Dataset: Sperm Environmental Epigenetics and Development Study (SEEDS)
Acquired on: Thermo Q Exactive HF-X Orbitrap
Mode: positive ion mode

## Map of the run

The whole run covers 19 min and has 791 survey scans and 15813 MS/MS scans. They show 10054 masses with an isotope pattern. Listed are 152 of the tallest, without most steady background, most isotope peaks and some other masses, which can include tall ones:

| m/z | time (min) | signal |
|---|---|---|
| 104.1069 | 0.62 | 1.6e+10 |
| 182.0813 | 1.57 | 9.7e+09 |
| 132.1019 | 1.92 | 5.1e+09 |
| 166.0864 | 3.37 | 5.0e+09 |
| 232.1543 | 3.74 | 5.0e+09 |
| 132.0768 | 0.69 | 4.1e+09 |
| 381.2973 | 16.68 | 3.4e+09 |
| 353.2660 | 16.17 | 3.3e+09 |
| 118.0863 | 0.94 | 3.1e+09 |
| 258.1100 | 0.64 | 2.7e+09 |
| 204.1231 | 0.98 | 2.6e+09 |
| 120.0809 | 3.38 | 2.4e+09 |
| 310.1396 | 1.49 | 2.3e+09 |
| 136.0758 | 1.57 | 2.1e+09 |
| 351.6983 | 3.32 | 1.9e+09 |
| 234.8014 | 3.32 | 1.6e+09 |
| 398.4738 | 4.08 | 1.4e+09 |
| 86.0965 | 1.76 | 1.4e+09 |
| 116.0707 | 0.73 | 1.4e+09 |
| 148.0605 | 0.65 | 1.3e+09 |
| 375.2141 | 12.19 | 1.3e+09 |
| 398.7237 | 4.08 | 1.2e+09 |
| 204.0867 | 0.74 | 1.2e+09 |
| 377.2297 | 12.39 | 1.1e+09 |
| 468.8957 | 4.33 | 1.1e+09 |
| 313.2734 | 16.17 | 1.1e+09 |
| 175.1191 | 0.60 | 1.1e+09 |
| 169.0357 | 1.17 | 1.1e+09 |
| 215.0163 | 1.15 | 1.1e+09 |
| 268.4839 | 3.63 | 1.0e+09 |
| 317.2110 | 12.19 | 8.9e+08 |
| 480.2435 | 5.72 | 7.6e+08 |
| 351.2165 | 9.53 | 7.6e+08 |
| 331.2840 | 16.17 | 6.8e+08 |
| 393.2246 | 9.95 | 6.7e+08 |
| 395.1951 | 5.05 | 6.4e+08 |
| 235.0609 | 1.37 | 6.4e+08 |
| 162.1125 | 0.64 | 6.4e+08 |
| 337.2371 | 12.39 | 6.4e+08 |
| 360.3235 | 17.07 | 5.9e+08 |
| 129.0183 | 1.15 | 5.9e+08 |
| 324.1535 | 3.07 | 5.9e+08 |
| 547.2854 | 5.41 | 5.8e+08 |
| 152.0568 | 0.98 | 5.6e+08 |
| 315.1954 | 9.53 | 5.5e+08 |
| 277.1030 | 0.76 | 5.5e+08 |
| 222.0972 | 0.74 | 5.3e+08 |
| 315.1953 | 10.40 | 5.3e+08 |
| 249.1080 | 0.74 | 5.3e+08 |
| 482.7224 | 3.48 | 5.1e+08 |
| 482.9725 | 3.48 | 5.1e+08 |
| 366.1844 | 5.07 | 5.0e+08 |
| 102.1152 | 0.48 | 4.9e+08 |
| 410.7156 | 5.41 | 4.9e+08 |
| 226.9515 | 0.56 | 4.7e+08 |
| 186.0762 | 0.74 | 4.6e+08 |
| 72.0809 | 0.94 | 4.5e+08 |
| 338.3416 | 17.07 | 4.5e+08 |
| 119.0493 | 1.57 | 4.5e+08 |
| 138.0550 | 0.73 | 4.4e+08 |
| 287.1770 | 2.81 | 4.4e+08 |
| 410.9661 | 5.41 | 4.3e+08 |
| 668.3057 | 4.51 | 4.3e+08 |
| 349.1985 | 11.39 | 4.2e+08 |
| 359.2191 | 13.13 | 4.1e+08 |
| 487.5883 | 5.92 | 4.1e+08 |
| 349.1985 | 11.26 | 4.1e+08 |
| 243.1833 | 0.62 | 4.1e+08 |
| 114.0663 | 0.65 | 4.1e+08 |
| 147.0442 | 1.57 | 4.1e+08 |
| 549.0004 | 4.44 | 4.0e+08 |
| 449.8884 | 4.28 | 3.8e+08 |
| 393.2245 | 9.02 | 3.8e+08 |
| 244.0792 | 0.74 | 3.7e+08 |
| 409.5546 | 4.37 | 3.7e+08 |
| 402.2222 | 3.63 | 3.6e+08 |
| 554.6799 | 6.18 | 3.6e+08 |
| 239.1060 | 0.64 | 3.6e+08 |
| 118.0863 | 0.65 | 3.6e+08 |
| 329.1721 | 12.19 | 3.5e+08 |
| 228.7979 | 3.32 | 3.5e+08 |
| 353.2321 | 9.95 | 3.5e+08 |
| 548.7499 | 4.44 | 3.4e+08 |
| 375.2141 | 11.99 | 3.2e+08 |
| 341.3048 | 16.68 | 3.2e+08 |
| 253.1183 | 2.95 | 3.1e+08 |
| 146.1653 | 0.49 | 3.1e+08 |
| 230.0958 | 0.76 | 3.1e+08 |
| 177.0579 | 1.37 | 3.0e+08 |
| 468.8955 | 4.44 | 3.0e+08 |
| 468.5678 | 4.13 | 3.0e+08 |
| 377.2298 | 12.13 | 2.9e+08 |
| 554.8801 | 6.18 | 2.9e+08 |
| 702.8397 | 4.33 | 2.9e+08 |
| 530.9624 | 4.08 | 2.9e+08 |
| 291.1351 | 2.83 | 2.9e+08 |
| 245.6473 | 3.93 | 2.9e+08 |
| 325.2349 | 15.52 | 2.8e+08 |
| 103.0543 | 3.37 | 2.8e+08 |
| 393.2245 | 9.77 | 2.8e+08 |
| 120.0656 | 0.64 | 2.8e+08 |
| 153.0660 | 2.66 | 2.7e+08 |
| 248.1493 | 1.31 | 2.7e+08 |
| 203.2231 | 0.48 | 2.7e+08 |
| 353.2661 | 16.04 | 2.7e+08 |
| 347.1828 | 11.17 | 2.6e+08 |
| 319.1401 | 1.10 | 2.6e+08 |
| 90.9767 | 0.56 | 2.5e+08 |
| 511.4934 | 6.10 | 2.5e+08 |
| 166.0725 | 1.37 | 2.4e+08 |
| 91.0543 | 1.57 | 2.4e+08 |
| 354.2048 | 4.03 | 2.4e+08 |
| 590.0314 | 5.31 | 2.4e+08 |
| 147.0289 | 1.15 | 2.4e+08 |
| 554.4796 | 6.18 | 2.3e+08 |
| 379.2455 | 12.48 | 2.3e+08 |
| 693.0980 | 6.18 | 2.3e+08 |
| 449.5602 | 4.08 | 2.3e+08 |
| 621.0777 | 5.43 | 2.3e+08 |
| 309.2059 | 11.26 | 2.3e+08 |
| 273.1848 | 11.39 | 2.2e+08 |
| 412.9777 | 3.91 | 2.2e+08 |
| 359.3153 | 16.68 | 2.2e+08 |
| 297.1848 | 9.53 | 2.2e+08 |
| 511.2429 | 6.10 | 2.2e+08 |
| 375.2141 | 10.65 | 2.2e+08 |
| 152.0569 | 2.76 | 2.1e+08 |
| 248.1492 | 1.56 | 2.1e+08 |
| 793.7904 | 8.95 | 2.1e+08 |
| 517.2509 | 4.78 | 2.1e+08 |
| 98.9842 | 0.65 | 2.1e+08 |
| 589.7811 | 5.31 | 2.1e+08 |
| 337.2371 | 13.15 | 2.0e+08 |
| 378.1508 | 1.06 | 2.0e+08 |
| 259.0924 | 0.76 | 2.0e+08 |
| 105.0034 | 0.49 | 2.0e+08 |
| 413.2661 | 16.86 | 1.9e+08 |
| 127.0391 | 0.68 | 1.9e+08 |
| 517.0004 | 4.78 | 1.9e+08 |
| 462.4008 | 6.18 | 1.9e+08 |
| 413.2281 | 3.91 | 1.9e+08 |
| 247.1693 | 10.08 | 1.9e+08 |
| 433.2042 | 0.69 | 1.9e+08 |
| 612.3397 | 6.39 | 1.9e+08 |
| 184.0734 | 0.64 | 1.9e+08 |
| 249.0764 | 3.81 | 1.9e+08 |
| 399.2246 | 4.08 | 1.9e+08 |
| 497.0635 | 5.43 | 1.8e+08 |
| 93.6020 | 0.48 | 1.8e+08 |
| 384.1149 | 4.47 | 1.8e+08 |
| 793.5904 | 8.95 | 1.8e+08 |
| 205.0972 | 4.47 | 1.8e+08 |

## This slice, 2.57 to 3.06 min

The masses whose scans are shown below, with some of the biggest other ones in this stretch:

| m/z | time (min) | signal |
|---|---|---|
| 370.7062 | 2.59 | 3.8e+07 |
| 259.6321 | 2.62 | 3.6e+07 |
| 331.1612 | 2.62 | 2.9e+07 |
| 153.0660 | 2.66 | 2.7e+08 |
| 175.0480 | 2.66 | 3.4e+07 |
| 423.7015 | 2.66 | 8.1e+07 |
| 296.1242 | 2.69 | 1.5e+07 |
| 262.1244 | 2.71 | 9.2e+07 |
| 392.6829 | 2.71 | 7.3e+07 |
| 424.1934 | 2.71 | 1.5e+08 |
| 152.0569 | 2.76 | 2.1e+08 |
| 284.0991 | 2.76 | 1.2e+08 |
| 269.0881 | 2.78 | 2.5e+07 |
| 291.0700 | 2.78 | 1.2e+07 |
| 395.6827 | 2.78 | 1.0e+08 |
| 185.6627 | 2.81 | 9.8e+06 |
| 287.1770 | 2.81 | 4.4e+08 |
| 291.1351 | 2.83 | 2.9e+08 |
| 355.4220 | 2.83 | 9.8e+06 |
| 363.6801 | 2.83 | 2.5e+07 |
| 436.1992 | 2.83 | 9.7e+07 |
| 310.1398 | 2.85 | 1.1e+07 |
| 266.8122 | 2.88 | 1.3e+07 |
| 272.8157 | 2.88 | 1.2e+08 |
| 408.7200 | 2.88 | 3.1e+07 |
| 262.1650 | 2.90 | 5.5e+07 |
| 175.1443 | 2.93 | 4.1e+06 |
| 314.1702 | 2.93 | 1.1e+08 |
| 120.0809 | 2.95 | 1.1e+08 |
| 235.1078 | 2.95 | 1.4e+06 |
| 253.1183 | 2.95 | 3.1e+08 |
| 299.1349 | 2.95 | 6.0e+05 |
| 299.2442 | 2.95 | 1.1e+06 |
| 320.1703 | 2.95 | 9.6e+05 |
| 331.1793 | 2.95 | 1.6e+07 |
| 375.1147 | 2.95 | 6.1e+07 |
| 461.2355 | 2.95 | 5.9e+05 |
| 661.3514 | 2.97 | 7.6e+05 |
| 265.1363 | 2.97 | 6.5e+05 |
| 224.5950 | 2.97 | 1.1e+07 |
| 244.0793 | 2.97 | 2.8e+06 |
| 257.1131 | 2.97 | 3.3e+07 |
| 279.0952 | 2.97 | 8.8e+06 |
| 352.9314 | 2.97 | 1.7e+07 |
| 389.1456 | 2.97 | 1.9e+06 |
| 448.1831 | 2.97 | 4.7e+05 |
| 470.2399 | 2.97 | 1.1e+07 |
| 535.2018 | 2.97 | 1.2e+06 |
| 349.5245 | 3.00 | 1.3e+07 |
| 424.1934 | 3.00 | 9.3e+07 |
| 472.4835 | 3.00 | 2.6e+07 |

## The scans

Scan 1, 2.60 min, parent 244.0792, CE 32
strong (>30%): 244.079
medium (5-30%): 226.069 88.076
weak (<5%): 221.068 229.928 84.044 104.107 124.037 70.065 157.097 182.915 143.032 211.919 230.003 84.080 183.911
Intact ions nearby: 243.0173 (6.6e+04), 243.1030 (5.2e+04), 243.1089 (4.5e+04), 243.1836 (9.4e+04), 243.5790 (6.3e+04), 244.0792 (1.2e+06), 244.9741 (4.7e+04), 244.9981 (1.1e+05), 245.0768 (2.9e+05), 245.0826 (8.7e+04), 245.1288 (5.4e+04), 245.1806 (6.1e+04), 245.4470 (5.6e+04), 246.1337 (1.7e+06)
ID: Ion C8H15NNaO6+, likely [M+Na]+ of C8H15NO6; structure open. Likely class: Organooxygen compounds.
Possible structures for C8H15NO6 [M+Na]+ (probability): N-acetylglucosamine, CC(=O)NC1C(O)OC(CO)C(O)C1O, p=0.10 | none of these, p=0.90
Fragment ions: 70.065 = C4H8N+ | 84.044 = C4H6NO+ | 84.080 = C5H10N+ | 88.076 = C4H10NO+ | 104.107 = C5H14NO+ | 124.037 = C4H7NNaO2+ | 143.032 = C4H8NaO4+ | 226.069 = C8H13NNaO5+ | 244.079 = C8H15NNaO6+ (precursor)

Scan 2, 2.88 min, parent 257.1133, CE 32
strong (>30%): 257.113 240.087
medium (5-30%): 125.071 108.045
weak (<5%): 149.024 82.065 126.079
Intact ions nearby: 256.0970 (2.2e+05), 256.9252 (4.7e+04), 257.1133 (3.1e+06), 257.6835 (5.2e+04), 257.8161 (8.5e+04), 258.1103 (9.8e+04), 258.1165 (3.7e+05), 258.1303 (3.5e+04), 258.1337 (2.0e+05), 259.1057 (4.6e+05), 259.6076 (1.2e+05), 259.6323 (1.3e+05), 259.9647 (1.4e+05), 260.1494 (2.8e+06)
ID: Composition C11H17N2O5+; not identified further.
Fragment ions: 82.065 = C5H8N+ | 108.045 = C6H6NO+ | 125.071 = C6H9N2O+ | 149.024 = C8H5O3+ | 240.087 = C11H14NO5+ | 257.113 = C11H17N2O5+ (precursor)

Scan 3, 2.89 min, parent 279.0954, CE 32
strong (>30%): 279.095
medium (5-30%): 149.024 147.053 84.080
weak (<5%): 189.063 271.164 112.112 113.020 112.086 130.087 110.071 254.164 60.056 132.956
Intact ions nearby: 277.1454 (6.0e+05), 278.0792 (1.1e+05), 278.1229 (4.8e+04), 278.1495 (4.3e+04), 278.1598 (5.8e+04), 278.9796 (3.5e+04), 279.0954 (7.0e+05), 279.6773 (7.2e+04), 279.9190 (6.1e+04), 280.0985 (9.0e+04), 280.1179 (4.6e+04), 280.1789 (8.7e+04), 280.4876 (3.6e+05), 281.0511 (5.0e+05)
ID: Appears at about the same time as scan 2, and together they fit one molecule, C11H16N2O5, as [M+H]+ there and [M+Na]+ here. That would make the ion C11H16N2NaO5+.
Possible structures for C11H16N2O5 [M+Na]+ (probability): 1-(beta-Ribofuranosyl)-1,4-dihydronicotinamide, NC(=O)C1=CN(C2OC(CO)C(O)C2O)C=CC1, p=0.41 | O=C(NC1OC(CO)C(O)C1O)C1C=CC=NC1, p=0.11 | C=C1NC(=O)C(C)=CN1C1OC(CO)C(O)C1O, p=0.08 | C=C1NC(=O)N(C)C=C1C1OC(CO)C(O)C1O, p=0.03 | none of these, p=0.37
Fragment ions: 84.080 = C5H10N+ | 112.112 = C7H14N+ | 113.020 = C3H6NaO3+ | 130.087 = C6H12NO2+ | 147.053 = C6H8N2NaO+ | 149.024 = C8H5O3+ | 189.063 = C8H10N2NaO2+ | 279.095 = C11H16N2NaO5+ (precursor)

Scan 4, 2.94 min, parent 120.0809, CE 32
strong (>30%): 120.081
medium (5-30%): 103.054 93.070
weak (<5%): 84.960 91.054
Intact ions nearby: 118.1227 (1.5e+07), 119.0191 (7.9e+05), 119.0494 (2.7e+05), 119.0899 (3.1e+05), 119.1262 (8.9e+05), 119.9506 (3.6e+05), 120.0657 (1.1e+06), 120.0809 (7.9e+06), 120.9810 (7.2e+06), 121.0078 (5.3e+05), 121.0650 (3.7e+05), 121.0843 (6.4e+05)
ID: Composition C8H10N+; not identified further. Possibly formed in the source.
Fragment ions: 91.054 = C7H7+ | 93.070 = C7H9+ | 103.054 = C8H7+ | 120.081 = C8H10N+ (precursor)

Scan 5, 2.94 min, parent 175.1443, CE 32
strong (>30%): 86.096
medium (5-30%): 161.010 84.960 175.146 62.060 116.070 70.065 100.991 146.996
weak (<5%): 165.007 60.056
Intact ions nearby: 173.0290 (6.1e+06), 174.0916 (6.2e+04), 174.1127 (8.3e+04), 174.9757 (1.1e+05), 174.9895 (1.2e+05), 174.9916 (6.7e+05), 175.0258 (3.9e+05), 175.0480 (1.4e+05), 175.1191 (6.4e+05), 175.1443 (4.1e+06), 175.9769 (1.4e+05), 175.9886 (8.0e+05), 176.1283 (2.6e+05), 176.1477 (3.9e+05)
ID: Tentative formulas, best first: C8H19N2O2+ 0.71. The first would be C8H18N2O2 as [M+H]+. Under C8H19N2O2+: assigned product ions: 116.070 C5H10NO2+, 86.096 C5H12N+, 70.065 C4H8N+, 62.060 C2H8NO+.

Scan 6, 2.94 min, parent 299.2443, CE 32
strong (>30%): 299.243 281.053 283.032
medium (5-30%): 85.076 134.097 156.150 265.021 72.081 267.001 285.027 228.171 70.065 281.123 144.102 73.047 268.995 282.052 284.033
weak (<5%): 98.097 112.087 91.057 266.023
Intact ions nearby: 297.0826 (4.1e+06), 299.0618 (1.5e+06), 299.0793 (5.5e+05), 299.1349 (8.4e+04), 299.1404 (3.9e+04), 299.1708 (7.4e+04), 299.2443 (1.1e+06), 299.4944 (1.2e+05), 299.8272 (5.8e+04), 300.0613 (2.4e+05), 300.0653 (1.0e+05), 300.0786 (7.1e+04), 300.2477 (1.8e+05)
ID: Low-mass fragments fit 156.150 C8H18N3+, 144.102 C7H14NO2+, 134.097 C9H12N+, 112.087 C5H10N3+, 98.097 C6H12N+, 85.076 C4H9N2+, 72.081 C4H10N+, 70.065 C4H8N+. The spectrum may be mixed.

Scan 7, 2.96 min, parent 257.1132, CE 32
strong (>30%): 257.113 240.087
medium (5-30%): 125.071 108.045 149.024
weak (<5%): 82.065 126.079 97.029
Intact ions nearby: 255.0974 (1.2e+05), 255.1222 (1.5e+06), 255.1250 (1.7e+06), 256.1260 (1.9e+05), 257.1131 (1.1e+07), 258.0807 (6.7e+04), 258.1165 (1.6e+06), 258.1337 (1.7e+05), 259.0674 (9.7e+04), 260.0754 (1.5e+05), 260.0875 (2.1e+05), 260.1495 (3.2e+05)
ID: Composition C11H17N2O5+; not identified further.
Fragment ions: 82.065 = C5H8N+ | 97.029 = C5H5O2+ | 108.045 = C6H6NO+ | 125.071 = C6H9N2O+ | 149.024 = C8H5O3+ | 240.087 = C11H14NO5+ | 257.113 = C11H17N2O5+ (precursor)

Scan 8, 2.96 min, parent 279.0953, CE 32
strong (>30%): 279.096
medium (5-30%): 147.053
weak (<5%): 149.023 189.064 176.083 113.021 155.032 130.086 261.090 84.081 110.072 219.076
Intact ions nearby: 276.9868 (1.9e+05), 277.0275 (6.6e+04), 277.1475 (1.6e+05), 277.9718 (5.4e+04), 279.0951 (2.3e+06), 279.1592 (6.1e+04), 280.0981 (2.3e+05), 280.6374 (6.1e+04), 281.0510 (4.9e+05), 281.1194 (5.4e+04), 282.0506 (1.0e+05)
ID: Elutes with scan 2, and the two masses fit one molecule, C11H16N2O5, as [M+H]+ there and [M+Na]+ here. So this ion is probably C11H16N2NaO5+.
Possible structures for C11H16N2O5 [M+Na]+ (probability): 1-(beta-Ribofuranosyl)-1,4-dihydronicotinamide, NC(=O)C1=CN(C2OC(CO)C(O)C2O)C=CC1, p=0.34 | O=C(NC1OC(CO)C(O)C1O)C1C=NC=CC1, p=0.16 | NC(=O)C1(C2OC(CO)C(O)C2O)C=CC=CN1, p=0.12 | none of these, p=0.38
Fragment ions: 84.081 = C5H10N+ | 113.021 = C3H6NaO3+ | 130.086 = C6H12NO2+ | 147.053 = C6H8N2NaO+ | 149.023 = C8H5O3+ | 155.032 = C5H8NaO4+ | 189.064 = C8H10N2NaO2+ | 219.076 = C11H11N2O3+ | 279.096 = C11H16N2NaO5+ (precursor)

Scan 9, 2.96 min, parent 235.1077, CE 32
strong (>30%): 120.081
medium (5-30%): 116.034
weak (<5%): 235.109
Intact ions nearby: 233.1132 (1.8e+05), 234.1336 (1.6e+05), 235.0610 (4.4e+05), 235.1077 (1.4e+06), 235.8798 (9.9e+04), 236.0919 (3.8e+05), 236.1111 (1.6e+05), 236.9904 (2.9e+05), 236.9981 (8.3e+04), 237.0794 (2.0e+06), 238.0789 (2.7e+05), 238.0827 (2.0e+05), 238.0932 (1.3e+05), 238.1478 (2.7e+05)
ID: Composition C12H15N2O3+; not identified further.
Fragment ions: 116.034 = C4H6NO3+ | 120.081 = C8H10N+ | 235.109 = C12H15N2O3+ (precursor)

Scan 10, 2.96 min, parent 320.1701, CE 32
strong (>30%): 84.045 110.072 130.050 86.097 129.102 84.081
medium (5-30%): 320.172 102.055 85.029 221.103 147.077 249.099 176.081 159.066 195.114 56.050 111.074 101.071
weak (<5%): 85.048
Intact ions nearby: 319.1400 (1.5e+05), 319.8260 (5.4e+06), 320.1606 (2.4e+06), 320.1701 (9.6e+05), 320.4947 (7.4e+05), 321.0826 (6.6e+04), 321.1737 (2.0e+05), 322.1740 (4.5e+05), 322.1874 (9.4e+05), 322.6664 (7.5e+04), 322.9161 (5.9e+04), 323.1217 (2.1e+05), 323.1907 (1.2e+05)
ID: Low-mass fragments fit 159.066 C7H11O4+, 147.077 C5H11N2O3+, 130.050 C5H8NO3+, 129.102 C6H13N2O+, 110.072 C5H8N3+, 102.055 C4H8NO2+, 101.071 C4H9N2O+, 86.097 C5H12N+, 85.029 C4H5O2+, 84.081 C5H10N+, 84.045 C4H6NO+, 56.050 C3H6N+. The spectrum may be mixed.

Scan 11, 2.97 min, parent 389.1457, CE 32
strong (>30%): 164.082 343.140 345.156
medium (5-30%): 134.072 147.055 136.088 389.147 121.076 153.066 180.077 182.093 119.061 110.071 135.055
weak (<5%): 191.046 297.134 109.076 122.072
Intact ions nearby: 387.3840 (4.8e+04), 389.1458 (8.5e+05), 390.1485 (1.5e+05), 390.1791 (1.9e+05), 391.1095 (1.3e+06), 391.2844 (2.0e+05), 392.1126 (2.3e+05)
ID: Ion C18H21N4O6+, likely [M+H]+ of C18H20N4O6; structure open. Likely class: Carboxylic acids and derivatives.
Fragment ions: 109.076 = C6H9N2+ | 110.071 = C5H8N3+ | 119.061 = C7H7N2+ | 121.076 = C7H9N2+ | 122.072 = C6H8N3+ | 134.072 = C7H8N3+ | 135.055 = C7H7N2O+ | 136.088 = C7H10N3+ | 147.055 = C8H7N2O+ | 153.066 = C7H9N2O2+ | 164.082 = C8H10N3O+ | 180.077 = C8H10N3O2+ | 182.093 = C8H12N3O2+ | 191.046 = C9H7N2O3+ | 343.140 = C17H19N4O4+ | 345.156 = C17H21N4O4+ | 389.147 = C18H21N4O6+ (precursor)

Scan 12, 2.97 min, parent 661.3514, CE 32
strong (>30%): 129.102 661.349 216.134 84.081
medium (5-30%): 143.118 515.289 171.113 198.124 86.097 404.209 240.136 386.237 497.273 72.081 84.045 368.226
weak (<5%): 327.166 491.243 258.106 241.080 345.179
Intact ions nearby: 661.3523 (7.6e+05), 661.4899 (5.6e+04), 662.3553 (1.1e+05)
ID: Ion C27H49N8O11+, likely [M+H]+ of C27H48N8O11; structure open. Likely class: Carboxylic acids and derivatives.
Fragment ions: 72.081 = C4H10N+ | 84.045 = C4H6NO+ | 84.081 = C5H10N+ | 86.097 = C5H12N+ | 129.102 = C6H13N2O+ | 143.118 = C7H15N2O+ | 171.113 = C8H15N2O2+ | 198.124 = C9H16N3O2+ | 216.134 = C9H18N3O3+ | 345.179 = C15H21N8O2+ | 368.226 = C12H30N7O6+ | 386.237 = C12H32N7O7+ | 404.209 = C11H30N7O9+ | 491.243 = C14H35N8O11+ | 497.273 = C22H37N6O7+ | 661.349 = C27H49N8O11+ (precursor)

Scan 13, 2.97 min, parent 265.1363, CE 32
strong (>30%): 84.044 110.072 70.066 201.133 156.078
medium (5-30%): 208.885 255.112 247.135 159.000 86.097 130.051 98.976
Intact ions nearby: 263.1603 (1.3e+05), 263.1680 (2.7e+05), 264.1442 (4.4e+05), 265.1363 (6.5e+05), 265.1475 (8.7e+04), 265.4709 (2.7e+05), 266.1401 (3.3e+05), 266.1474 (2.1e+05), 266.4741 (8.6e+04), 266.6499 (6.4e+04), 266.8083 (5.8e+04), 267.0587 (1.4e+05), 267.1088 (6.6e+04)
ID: Low-mass fragments fit 86.097 C5H12N+, 84.044 C4H6NO+.

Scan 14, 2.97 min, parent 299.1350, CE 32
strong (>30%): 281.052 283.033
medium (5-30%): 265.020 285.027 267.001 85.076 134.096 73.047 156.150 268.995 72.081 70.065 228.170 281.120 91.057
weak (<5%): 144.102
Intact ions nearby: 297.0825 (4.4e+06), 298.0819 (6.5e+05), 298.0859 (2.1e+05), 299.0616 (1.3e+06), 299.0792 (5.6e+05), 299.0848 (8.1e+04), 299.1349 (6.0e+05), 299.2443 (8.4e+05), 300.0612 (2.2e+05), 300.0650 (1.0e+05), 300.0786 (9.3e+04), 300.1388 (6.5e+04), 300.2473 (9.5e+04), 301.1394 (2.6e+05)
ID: Low-mass fragments fit 156.150 C8H18N3+, 134.096 C9H12N+, 85.076 C4H9N2+, 72.081 C4H10N+, 70.065 C4H8N+. The spectrum may be mixed.

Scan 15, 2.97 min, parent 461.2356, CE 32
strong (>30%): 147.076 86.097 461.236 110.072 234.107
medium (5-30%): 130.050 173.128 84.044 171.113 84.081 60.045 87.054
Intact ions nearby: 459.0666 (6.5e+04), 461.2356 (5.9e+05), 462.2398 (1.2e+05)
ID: Composition C18H33N6O8+; not identified further. Likely class: Polypeptides.
Fragment ions: 60.045 = C2H6NO+ | 84.044 = C4H6NO+ | 84.081 = C5H10N+ | 86.097 = C5H12N+ | 110.072 = C5H8N3+ | 130.050 = C5H8NO3+ | 147.076 = C5H11N2O3+ | 171.113 = C8H15N2O2+ | 173.128 = C8H17N2O2+ | 461.236 = C18H33N6O8+ (precursor)

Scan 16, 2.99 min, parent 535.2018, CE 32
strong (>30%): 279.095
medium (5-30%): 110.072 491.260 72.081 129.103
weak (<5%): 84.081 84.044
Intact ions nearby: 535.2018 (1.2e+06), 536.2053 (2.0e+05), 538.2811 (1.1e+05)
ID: Elutes with scan 8, and the two masses fit one molecule, C11H16N2O5, as [M+Na]+ there and [2M+Na]+ here. The ion is then C22H32N4NaO10+.
Fragment ions: 72.081 = C4H10N+ | 84.044 = C4H6NO+ | 84.081 = C5H10N+ | 110.072 = C5H8N3+ | 279.095 = C11H16N2NaO5+

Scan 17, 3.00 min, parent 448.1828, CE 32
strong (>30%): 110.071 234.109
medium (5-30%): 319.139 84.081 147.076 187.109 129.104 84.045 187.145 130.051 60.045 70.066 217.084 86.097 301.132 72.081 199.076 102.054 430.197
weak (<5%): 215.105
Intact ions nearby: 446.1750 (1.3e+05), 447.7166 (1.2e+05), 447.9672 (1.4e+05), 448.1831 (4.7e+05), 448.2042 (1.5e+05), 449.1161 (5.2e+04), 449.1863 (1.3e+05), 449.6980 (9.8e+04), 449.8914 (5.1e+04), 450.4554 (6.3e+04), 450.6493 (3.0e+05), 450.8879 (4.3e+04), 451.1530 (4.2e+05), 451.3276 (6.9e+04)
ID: Ion C20H26N5O7+, likely [M+H]+ of C20H25N5O7; structure open.
Possible structures for C20H25N5O7 [M+H]+ (probability): NC(CCC(=O)NC(Cc1cnc[nH]1)C(=O)NC(Cc1ccc(O)cc1)C(=O)O)C(=O)O (in silico), p=0.11 | NC(CCC(=O)O)C(=O)NC(Cc1cnc[nH]1)C(=O)NC(Cc1ccc(O)cc1)C(=O)O, p=0.05 | NC(Cc1cnc[nH]1)C(=O)NC(CCC(=O)O)C(=O)NC(Cc1ccc(O)cc1)C(=O)O, p=0.05 | NC(CCC(=O)O)C(=O)NC(Cc1ccc(O)cc1)C(=O)NC(Cc1cnc[nH]1)C(=O)O, p=0.04 | none of these, p=0.75
Fragment ions: 60.045 = C2H6NO+ | 70.066 = C4H8N+ | 72.081 = C4H10N+ | 84.045 = C4H6NO+ | 84.081 = C5H10N+ | 86.097 = C5H12N+ | 102.054 = C4H8NO2+ | 110.071 = C5H8N3+ | 130.051 = C5H8NO3+ | 147.076 = C5H11N2O3+ | 187.145 = C9H19N2O2+ | 199.076 = C13H11O2+ | 234.109 = C8H16N3O5+

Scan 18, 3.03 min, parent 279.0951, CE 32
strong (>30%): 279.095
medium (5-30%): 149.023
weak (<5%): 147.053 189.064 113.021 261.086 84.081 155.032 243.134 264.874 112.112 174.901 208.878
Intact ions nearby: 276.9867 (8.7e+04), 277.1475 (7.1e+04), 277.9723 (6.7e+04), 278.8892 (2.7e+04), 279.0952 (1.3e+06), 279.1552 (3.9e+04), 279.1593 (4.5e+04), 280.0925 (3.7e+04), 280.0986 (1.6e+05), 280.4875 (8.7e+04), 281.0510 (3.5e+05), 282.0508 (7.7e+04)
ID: Elutes with scan 2, and the two masses fit one molecule, C11H16N2O5, as [M+H]+ there and [M+Na]+ here. That would make the ion C11H16N2NaO5+.
Possible structures for C11H16N2O5 [M+Na]+ (probability): 1-(beta-Ribofuranosyl)-1,4-dihydronicotinamide, NC(=O)C1=CN(C2OC(CO)C(O)C2O)C=CC1, p=0.34 | O=C(NC1OC(CO)C(O)C1O)C1C=NC=CC1, p=0.16 | NC(=O)C1(C2OC(CO)C(O)C2O)C=CC=CN1, p=0.12 | none of these, p=0.38
Fragment ions: 84.081 = C5H10N+ | 112.112 = C7H14N+ | 113.021 = C3H6NaO3+ | 147.053 = C6H8N2NaO+ | 149.023 = C8H5O3+ | 155.032 = C5H8NaO4+ | 189.064 = C8H10N2NaO2+ | 279.095 = C11H16N2NaO5+ (precursor)

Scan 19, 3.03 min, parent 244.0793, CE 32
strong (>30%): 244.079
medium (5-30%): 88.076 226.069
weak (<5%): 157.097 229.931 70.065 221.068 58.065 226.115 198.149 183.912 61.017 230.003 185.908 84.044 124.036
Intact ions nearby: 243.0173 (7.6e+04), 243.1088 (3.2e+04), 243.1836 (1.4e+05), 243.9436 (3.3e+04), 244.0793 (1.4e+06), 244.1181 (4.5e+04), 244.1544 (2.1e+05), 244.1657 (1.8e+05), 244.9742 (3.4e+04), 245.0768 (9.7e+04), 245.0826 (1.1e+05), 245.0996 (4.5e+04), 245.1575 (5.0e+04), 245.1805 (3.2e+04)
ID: Ion C8H15NNaO6+, likely [M+Na]+ of C8H15NO6; structure open. Likely class: Organooxygen compounds.
Possible structures for C8H15NO6 [M+Na]+ (probability): N-acetylglucosamine, CC(=O)NC1C(O)OC(CO)C(O)C1O, p=0.10 | none of these, p=0.90
Fragment ions: 58.065 = C3H8N+ | 70.065 = C4H8N+ | 84.044 = C4H6NO+ | 88.076 = C4H10NO+ | 124.036 = C4H7NNaO2+ | 226.069 = C8H13NNaO5+ | 244.079 = C8H15NNaO6+ (precursor)

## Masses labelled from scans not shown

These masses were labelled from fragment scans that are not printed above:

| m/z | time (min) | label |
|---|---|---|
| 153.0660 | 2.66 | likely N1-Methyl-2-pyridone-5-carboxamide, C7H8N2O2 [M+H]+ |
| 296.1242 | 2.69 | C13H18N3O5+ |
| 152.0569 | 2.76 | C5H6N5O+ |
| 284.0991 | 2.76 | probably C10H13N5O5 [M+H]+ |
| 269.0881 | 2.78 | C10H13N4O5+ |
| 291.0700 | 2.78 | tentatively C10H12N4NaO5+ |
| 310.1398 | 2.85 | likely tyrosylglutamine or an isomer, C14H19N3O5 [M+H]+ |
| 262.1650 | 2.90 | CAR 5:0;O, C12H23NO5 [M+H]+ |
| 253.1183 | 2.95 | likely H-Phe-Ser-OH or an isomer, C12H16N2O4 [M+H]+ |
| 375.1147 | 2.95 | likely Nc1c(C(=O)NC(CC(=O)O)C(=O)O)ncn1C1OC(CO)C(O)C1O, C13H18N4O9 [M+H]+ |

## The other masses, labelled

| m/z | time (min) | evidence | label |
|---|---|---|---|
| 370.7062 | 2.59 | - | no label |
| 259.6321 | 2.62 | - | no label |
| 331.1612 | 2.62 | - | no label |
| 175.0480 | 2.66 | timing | probably [M+Na]+ of the molecule that gives 153.0660 (likely N1-Methyl-2-pyridone-5-carboxamide) |
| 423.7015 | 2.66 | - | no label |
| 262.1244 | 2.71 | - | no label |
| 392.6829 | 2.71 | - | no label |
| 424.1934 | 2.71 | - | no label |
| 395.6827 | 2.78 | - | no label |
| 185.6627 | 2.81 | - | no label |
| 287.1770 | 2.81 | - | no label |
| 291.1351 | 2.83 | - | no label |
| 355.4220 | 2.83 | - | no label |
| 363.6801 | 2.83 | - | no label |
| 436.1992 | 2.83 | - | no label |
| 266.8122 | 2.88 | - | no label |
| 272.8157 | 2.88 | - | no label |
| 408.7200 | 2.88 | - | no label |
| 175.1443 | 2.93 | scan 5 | no label |
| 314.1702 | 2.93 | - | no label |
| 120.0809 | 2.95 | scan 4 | C8H10N+ |
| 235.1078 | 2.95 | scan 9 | C12H15N2O3+ |
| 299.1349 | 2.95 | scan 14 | no label |
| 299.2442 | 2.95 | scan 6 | no label |
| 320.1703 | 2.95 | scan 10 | no label |
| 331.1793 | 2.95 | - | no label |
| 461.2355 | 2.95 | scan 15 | C18H33N6O8+ |
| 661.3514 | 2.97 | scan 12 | probably C27H48N8O11 [M+H]+ |
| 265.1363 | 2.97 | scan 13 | no label |
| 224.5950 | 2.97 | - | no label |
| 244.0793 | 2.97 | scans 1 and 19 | probably C8H15NO6 [M+Na]+ |
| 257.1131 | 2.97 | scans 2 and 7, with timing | probably [M+H]+ of the molecule that gives 279.0952 (C11H16N2O5) |
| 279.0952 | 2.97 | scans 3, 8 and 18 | probably C11H16N2O5 [M+Na]+ |
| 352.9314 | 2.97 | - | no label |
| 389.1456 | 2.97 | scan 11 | probably C18H20N4O6 [M+H]+ |
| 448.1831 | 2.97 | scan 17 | probably C20H25N5O7 [M+H]+ |
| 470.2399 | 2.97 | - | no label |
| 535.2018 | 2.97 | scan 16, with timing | probably [2M+Na]+ of the molecule that gives 279.0952 (C11H16N2O5) |
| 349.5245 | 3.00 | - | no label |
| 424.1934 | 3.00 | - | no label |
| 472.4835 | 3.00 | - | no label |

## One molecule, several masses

- At 2.66 min, 2 masses probably come from one molecule, likely N1-Methyl-2-pyridone-5-carboxamide (C7H8N2O2): 153.0660 [M+H]+ and 175.0480 [M+Na]+.
- At 2.97 min, 3 masses probably come from one molecule, C11H16N2O5: 279.0952 [M+Na]+, 257.1131 [M+H]+ and 535.2018 [2M+Na]+.